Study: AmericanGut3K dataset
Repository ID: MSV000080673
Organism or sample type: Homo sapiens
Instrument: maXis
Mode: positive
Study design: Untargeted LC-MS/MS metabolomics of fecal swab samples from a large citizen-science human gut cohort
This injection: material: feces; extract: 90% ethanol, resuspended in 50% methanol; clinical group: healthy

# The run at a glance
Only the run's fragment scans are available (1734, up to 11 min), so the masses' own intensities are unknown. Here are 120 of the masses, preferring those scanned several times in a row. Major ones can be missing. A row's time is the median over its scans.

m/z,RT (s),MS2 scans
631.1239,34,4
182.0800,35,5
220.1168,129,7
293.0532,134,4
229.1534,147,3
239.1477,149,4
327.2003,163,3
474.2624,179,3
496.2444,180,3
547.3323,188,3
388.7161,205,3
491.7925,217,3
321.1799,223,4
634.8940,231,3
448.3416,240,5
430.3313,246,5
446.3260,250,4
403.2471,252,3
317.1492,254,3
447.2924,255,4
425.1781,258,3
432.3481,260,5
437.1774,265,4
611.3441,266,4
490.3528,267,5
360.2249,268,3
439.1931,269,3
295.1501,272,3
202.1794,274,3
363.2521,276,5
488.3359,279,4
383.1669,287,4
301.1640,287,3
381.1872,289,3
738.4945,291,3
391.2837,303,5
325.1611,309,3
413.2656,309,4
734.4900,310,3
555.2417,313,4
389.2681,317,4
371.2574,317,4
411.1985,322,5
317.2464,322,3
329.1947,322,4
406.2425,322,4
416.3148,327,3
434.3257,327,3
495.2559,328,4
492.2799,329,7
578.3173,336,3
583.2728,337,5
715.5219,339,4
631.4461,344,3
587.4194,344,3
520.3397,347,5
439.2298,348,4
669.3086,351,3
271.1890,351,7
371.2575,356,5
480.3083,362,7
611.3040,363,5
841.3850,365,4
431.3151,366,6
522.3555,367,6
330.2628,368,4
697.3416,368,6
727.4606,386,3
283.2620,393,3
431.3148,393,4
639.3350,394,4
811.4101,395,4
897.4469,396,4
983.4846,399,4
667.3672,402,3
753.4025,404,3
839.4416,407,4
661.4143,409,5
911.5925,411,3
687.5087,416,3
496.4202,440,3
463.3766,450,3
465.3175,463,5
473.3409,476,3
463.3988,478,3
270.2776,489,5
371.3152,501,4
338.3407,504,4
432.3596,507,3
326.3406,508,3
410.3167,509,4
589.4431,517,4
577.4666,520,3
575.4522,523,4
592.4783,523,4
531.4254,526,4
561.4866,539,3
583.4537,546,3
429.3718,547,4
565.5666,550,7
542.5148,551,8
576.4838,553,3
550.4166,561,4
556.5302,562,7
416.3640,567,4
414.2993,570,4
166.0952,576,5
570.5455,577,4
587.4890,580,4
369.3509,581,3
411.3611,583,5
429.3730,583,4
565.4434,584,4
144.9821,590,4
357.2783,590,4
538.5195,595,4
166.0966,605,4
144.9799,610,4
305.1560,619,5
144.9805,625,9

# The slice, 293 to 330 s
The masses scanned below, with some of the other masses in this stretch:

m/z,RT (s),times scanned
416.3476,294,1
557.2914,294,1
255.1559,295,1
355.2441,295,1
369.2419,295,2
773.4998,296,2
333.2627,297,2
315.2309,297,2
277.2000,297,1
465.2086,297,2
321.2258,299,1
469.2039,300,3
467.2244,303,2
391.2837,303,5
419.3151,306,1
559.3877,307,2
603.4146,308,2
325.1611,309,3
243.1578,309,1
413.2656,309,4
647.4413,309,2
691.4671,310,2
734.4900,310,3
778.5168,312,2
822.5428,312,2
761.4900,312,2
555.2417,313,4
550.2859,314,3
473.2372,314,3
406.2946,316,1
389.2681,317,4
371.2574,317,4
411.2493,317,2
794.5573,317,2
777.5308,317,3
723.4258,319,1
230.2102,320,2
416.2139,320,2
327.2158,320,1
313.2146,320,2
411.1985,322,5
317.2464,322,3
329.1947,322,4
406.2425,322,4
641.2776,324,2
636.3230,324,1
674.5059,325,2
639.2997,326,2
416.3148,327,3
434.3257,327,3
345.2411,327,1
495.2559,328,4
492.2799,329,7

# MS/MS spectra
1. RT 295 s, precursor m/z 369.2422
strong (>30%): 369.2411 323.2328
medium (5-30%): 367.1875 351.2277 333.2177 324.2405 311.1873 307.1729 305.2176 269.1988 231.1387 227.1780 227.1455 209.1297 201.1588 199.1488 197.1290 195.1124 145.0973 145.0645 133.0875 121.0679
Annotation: The ion is C24H33O3+.

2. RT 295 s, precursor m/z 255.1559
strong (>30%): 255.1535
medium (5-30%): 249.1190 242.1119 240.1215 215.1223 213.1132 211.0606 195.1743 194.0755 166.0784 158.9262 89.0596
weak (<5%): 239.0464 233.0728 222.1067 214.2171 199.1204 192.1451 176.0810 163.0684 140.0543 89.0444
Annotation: Tentative composition C12H24NaO4+. A better scan would help confirm this.

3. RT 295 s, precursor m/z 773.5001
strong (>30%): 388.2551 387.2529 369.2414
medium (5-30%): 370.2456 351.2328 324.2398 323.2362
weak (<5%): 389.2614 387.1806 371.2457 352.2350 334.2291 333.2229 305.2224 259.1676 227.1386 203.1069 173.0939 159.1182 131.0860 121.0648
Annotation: The ion is C48H69O8+.

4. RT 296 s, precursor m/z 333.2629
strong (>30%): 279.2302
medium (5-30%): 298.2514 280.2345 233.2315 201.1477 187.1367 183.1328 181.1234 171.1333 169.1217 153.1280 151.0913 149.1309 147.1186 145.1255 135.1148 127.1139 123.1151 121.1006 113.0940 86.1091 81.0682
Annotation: The ion is C18H37O5+. A better scan would help confirm this. Confidence 0.93.
Peaks:
- 279.2302: C18H31O2+ loss of 3 H2O
- 201.1477: C11H21O3+ loss of C7H16O2
- 169.1217: C10H17O2+
- 149.1309: C11H17+
- 135.1148: C10H15+
- 123.1151: C9H15+
- 121.1006: C9H13+

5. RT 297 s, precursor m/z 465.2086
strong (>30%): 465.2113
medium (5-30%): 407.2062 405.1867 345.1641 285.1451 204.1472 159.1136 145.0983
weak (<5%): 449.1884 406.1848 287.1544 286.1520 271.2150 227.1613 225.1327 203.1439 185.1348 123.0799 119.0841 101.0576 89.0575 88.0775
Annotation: Neutral losses: C2H4O2 to 405.1867, C6H12O6 to 285.1451. By mass alone: 123.0799 C8H11O+, 119.0841 C9H11+.

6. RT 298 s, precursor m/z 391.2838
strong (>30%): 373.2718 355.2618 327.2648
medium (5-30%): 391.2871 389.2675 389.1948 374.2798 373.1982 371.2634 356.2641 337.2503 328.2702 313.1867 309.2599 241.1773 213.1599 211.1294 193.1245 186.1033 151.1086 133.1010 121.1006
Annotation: Likely formula C24H38O4 ([M+H]+, ion C24H39O4+). Confidence 0.73. Likely class: Steroids and steroid derivatives.
Chance of each structure for C24H38O4 [M+H]+:
- 0.15 12-Ketolithocholic acid, CC(CCC(=O)O)C1CCC2C3CCC4CC(O)CCC4(C)C3CC(=O)C12C
- 0.05 3beta-Hydroxy-11-oxo-5beta-cholan-24-oic Acid, CC(CCC(=O)O)C1CCC2C3CCC4CC(O)CCC4(C)C3C(=O)CC12C
- 0.04 3a,7k-chenodeoxy-cholic-acid, CC(CCC(=O)O)C1CCC2C3C(=O)CC4CC(O)CCC4(C)C3CCC12C
- 0.76 none of these
Peaks:
- 374.2798: C24H38O3+•
- 373.2718: C24H37O3+ loss of H2O
- 355.2618: C24H35O2+ loss of 2 H2O
- 337.2503: C24H33O+ loss of 3 H2O
- 327.2648: C23H35O+ loss of CH2O2 + H2O
- 241.1773: C14H25O3+ loss of C10H14O
- 133.1010: C10H13+
- 121.1006: C9H13+

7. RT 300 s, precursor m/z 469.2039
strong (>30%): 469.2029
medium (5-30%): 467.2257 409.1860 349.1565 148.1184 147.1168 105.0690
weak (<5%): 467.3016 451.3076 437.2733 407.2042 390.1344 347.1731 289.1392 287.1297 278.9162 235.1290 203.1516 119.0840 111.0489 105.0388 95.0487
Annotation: Tentative composition C21H34NaO10+. A better scan would help confirm this.

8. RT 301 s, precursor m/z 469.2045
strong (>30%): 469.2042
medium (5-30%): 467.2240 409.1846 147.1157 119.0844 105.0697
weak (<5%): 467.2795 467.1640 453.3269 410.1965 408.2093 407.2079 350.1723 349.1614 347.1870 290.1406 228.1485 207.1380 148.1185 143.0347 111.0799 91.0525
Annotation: By mass alone: 147.1157 C11H15+, 119.0844 C9H11+, 111.0799 C7H11O+, 105.0697 C8H9+.

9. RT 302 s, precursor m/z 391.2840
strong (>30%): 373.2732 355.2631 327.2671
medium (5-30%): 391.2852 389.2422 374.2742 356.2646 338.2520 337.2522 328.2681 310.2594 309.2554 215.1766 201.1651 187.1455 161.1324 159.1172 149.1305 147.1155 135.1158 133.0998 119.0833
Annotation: The ion is C24H39O4+. A better scan would help confirm this.

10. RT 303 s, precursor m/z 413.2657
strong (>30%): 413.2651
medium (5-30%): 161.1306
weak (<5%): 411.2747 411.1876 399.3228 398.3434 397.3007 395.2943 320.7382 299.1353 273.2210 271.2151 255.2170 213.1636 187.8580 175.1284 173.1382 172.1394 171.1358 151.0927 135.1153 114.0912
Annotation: Tentative composition C24H38NaO4+.

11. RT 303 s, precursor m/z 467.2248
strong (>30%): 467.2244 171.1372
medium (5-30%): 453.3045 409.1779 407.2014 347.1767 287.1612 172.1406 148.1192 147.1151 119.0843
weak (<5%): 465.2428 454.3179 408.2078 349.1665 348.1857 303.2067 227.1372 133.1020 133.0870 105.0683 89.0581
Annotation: Tentative composition C22H36NaO9+. A better scan would help confirm this. Confidence 0.67.
Peaks:
- 467.2244: C22H36NaO9+ (precursor)
- 409.1779: C19H30NaO8+ loss of C3H6O
- 407.2014: C20H32NaO7+ loss of C2H4O2
- 287.1612: C16H24NaO3+ loss of C6H12O6
- 171.1372: C10H19O2+
- 147.1151: C11H15+
- 119.0843: C9H11+
- 89.0581: C4H9O2+

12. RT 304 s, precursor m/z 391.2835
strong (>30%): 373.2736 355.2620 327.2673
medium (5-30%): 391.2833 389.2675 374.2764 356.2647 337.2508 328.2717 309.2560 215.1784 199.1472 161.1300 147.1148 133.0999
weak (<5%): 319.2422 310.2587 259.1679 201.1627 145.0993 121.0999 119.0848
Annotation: [M+H]+ of C24H38O4; best candidate, uncertain: 12-Ketolithocholic acid, CC(CCC(=O)O)C1CCC2C3CCC4CC(O)CCC4(C)C3CC(=O)C12C. Confidence 0.59. Likely class: Steroids and steroid derivatives.
Chance of each structure for C24H38O4 [M+H]+:
- 0.59 12-Ketolithocholic acid, CC(CCC(=O)O)C1CCC2C3CCC4CC(O)CCC4(C)C3CC(=O)C12C
- 0.07 CC(CCC(=O)O)C1CCC2C3CCC4CCCCC4(C)C3C(=O)C(O)C12C
- 0.04 3beta-Hydroxy-11-oxo-5beta-cholan-24-oic Acid, CC(CCC(=O)O)C1CCC2C3CCC4CC(O)CCC4(C)C3C(=O)CC12C
- 0.04 3a,7k-chenodeoxy-cholic-acid, CC(CCC(=O)O)C1CCC2C3C(=O)CC4CC(O)CCC4(C)C3CCC12C
- 0.04 7beta-Hydroxy-12-oxo-5beta-cholan-24-oic Acid, CC(CCC(=O)O)C1CCC2C3C(O)CC4CCCCC4(C)C3CC(=O)C12C
- 0.22 none of these
Peaks:
- 391.2833: C24H39O4+ (precursor)
- 355.2620: C24H35O2+ loss of 2 H2O
- 337.2508: C24H33O+ loss of 3 H2O
- 327.2673: C23H35O+ loss of CH2O2 + H2O
- 309.2560: C23H33+
- 215.1784: C16H23+ loss of C8H16O4
- 201.1627: C15H21+ loss of C9H18O4
- 199.1472: C15H19+ loss of C9H20O4
- 147.1148: C11H15+
- 145.0993: C11H13+
- 133.0999: C10H13+

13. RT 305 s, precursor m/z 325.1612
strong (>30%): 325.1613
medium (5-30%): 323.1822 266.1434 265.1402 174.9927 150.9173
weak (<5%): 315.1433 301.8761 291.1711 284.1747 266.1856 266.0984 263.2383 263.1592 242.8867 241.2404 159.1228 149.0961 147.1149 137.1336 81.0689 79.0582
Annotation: Tentative composition C15H26NaO6+.

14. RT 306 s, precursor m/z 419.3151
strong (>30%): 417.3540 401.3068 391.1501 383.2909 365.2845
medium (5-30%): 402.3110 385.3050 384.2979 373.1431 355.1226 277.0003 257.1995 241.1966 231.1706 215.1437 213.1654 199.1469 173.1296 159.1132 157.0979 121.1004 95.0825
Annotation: Likely formula C26H42O4 ([M+H]+, ion C26H43O4+).

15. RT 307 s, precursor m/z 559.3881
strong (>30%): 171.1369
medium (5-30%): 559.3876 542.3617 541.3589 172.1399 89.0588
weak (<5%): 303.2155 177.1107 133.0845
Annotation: By mass alone: 171.1369 C10H19O2+, 89.0588 C4H9O2+. Tentative formulas, best first: C36H51N2O3+, score 0.74.

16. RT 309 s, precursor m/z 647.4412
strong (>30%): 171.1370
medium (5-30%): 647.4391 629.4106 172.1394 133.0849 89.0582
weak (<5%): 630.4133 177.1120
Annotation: By mass alone: 171.1370 C10H19O2+, 89.0582 C4H9O2+.

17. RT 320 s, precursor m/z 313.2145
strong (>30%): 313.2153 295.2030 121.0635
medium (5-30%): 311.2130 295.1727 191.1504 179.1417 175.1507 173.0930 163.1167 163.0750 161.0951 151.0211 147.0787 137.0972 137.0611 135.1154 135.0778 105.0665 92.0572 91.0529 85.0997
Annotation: Likely formula C21H28O2 ([M+H]+, ion C21H29O2+). Confidence 0.85.
Chance of each structure for C21H28O2 [M+H]+:
- 0.48 Delta(1)-progesterone, CC(=O)C1CCC2C3CCC4=CC(=O)C=CC4(C)C3CCC12C
- 0.05 CCCC12CCC3C(CCC4=CC(=O)C=CC43C)C1CCC2=O
- 0.05 18-hydroxypregna-1,4,20-trien-3-one, C=CC1CCC2C3CCC4=CC(=O)C=CC4(C)C3CCC12CO
- 0.42 none of these
Peaks:
- 295.2030: C21H27O+ loss of H2O
- 179.1417: C12H19O+ loss of C9H10O
- 163.0750: C10H11O2+ loss of C11H18
- 161.0951: C11H13O+ loss of C10H16O
- 147.0787: C10H11O+ loss of C11H18O
- 135.1154: C10H15+ loss of C11H14O2
- 121.0635: C8H9O+ loss of C13H20O
- 91.0529: C7H7+
- 85.0997: C6H13+

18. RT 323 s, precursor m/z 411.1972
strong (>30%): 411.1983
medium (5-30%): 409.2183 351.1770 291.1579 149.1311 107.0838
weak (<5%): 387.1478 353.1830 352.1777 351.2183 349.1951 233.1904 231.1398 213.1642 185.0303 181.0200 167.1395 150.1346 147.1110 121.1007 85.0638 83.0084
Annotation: The ion is C19H32NaO8+. A better scan would help confirm this. Confidence 0.92.
Peaks:
- 411.1983: C19H32NaO8+ (precursor)
- 349.1951: C18H30NaO5+ loss of CH2O3
- 291.1579: C17H23O4+
- 167.1395: C9H20NaO+
- 149.1311: C11H17+
- 121.1007: C9H13+
- 107.0838: C8H11+
- 85.0638: C5H9O+

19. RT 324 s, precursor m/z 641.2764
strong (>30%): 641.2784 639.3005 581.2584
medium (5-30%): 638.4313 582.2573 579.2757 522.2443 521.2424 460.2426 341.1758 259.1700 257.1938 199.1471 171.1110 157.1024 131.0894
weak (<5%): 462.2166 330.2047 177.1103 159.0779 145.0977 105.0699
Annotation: By mass alone: 105.0699 C8H9+.

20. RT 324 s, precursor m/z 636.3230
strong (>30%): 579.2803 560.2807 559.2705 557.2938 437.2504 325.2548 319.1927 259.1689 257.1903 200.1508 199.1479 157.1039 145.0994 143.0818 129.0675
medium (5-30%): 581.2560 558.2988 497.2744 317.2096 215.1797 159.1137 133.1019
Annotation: By mass alone: 145.0994 C11H13+.

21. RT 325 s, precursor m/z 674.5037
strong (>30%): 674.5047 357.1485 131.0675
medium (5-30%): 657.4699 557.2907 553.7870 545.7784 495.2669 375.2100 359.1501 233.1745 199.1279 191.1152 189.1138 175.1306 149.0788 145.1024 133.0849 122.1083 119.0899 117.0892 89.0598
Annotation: By mass alone: 89.0598 C4H9O2+.

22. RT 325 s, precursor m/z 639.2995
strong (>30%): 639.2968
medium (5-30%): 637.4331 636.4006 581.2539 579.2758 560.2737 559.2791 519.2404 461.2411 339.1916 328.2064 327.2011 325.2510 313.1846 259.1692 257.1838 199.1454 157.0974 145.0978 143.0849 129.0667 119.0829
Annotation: Tentative composition C30H48NaO13+. A better scan would help confirm this.

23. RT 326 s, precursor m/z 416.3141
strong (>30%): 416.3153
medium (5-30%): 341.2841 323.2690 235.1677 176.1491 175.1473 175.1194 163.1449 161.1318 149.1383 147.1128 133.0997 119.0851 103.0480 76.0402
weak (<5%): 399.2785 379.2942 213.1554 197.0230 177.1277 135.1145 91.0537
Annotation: Tentative composition C26H42NO3+.

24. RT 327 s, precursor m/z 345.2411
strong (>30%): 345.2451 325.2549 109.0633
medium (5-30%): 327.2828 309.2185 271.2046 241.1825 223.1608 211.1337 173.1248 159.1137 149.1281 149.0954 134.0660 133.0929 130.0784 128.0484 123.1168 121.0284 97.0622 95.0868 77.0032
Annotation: Neutral losses: 2 H2O to 309.2185. By mass alone: 149.0954 C10H13O+, 128.0484 C9H6N+, 123.1168 C9H15+.

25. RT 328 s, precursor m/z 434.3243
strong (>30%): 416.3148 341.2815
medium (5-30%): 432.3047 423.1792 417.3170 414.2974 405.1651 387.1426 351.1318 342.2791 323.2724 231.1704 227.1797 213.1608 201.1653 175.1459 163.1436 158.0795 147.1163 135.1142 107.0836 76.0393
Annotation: [M+H]+ of C26H43NO4; probably Glycolithocholic acid, CC(CCC(=O)NCC(=O)O)C1CCC2C3CCC4CC(O)CCC4(C)C3CCC12C or a near isomer. A better scan would help confirm this. Confidence 0.72.
Chance of each structure for C26H43NO4 [M+H]+:
- 0.23 Glycolithocholic acid, CC(CCC(=O)NCC(=O)O)C1CCC2C3CCC4CC(O)CCC4(C)C3CCC12C
- 0.77 none of these
Peaks:
- 416.3148: C26H42NO3+ loss of H2O
- 341.2815: C24H37O+ loss of C2H7NO3
- 323.2724: C24H35+
- 175.1459: C13H19+
- 158.0795: C7H12NO3+
- 147.1163: C11H15+
- 76.0393: C2H6NO2+

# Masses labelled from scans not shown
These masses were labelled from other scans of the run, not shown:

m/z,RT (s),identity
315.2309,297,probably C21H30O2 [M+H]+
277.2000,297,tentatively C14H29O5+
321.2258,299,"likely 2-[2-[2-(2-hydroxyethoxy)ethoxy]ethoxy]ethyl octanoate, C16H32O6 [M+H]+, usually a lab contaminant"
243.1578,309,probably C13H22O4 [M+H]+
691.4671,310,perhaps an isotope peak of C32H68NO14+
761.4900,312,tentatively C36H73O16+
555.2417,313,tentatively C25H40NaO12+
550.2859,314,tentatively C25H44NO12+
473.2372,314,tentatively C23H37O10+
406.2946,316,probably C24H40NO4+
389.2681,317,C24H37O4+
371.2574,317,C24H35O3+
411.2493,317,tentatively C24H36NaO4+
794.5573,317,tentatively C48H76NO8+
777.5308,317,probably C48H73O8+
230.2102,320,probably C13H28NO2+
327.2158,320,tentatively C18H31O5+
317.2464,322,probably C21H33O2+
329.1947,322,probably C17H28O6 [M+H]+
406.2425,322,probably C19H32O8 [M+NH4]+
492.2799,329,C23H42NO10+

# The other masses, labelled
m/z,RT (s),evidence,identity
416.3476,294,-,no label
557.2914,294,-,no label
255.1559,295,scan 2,tentatively C12H24NaO4+
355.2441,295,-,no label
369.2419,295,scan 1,probably C24H33O3+
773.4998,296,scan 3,probably C48H69O8+
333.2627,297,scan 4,probably C18H37O5+
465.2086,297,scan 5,no label
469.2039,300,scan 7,tentatively C21H34NaO10+
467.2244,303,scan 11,tentatively C22H36NaO9+
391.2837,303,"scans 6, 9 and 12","tentatively 12-Ketolithocholic acid, C24H38O4 [M+H]+"
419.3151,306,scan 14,probably C26H42O4 [M+H]+
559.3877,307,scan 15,no label
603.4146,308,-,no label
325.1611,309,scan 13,tentatively C15H26NaO6+
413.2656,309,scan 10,tentatively C24H38NaO4+
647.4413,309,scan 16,no label
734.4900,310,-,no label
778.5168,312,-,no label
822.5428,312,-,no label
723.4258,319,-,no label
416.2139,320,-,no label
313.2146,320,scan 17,probably C21H28O2 [M+H]+
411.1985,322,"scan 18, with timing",probably [M+Na]+ of the molecule that gives 406.2425 (C19H32O8)
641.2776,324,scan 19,no label
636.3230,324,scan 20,no label
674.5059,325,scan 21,no label
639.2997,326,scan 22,tentatively C30H48NaO13+
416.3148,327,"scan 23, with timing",probably [M+H-H2O]+ of the molecule that gives 434.3257 (likely Glycolithocholic acid or an isomer)
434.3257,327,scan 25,"likely Glycolithocholic acid or an isomer, C26H43NO4 [M+H]+"
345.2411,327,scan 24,no label
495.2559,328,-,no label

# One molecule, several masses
- At 322 s, 2 masses probably come from one molecule, C19H32O8: 406.2425 [M+NH4]+ and 411.1985 [M+Na]+.
- At 327 s, 2 masses probably come from one molecule, likely Glycolithocholic acid or an isomer (C26H43NO4): 434.3257 [M+H]+ and 416.3148 [M+H-H2O]+.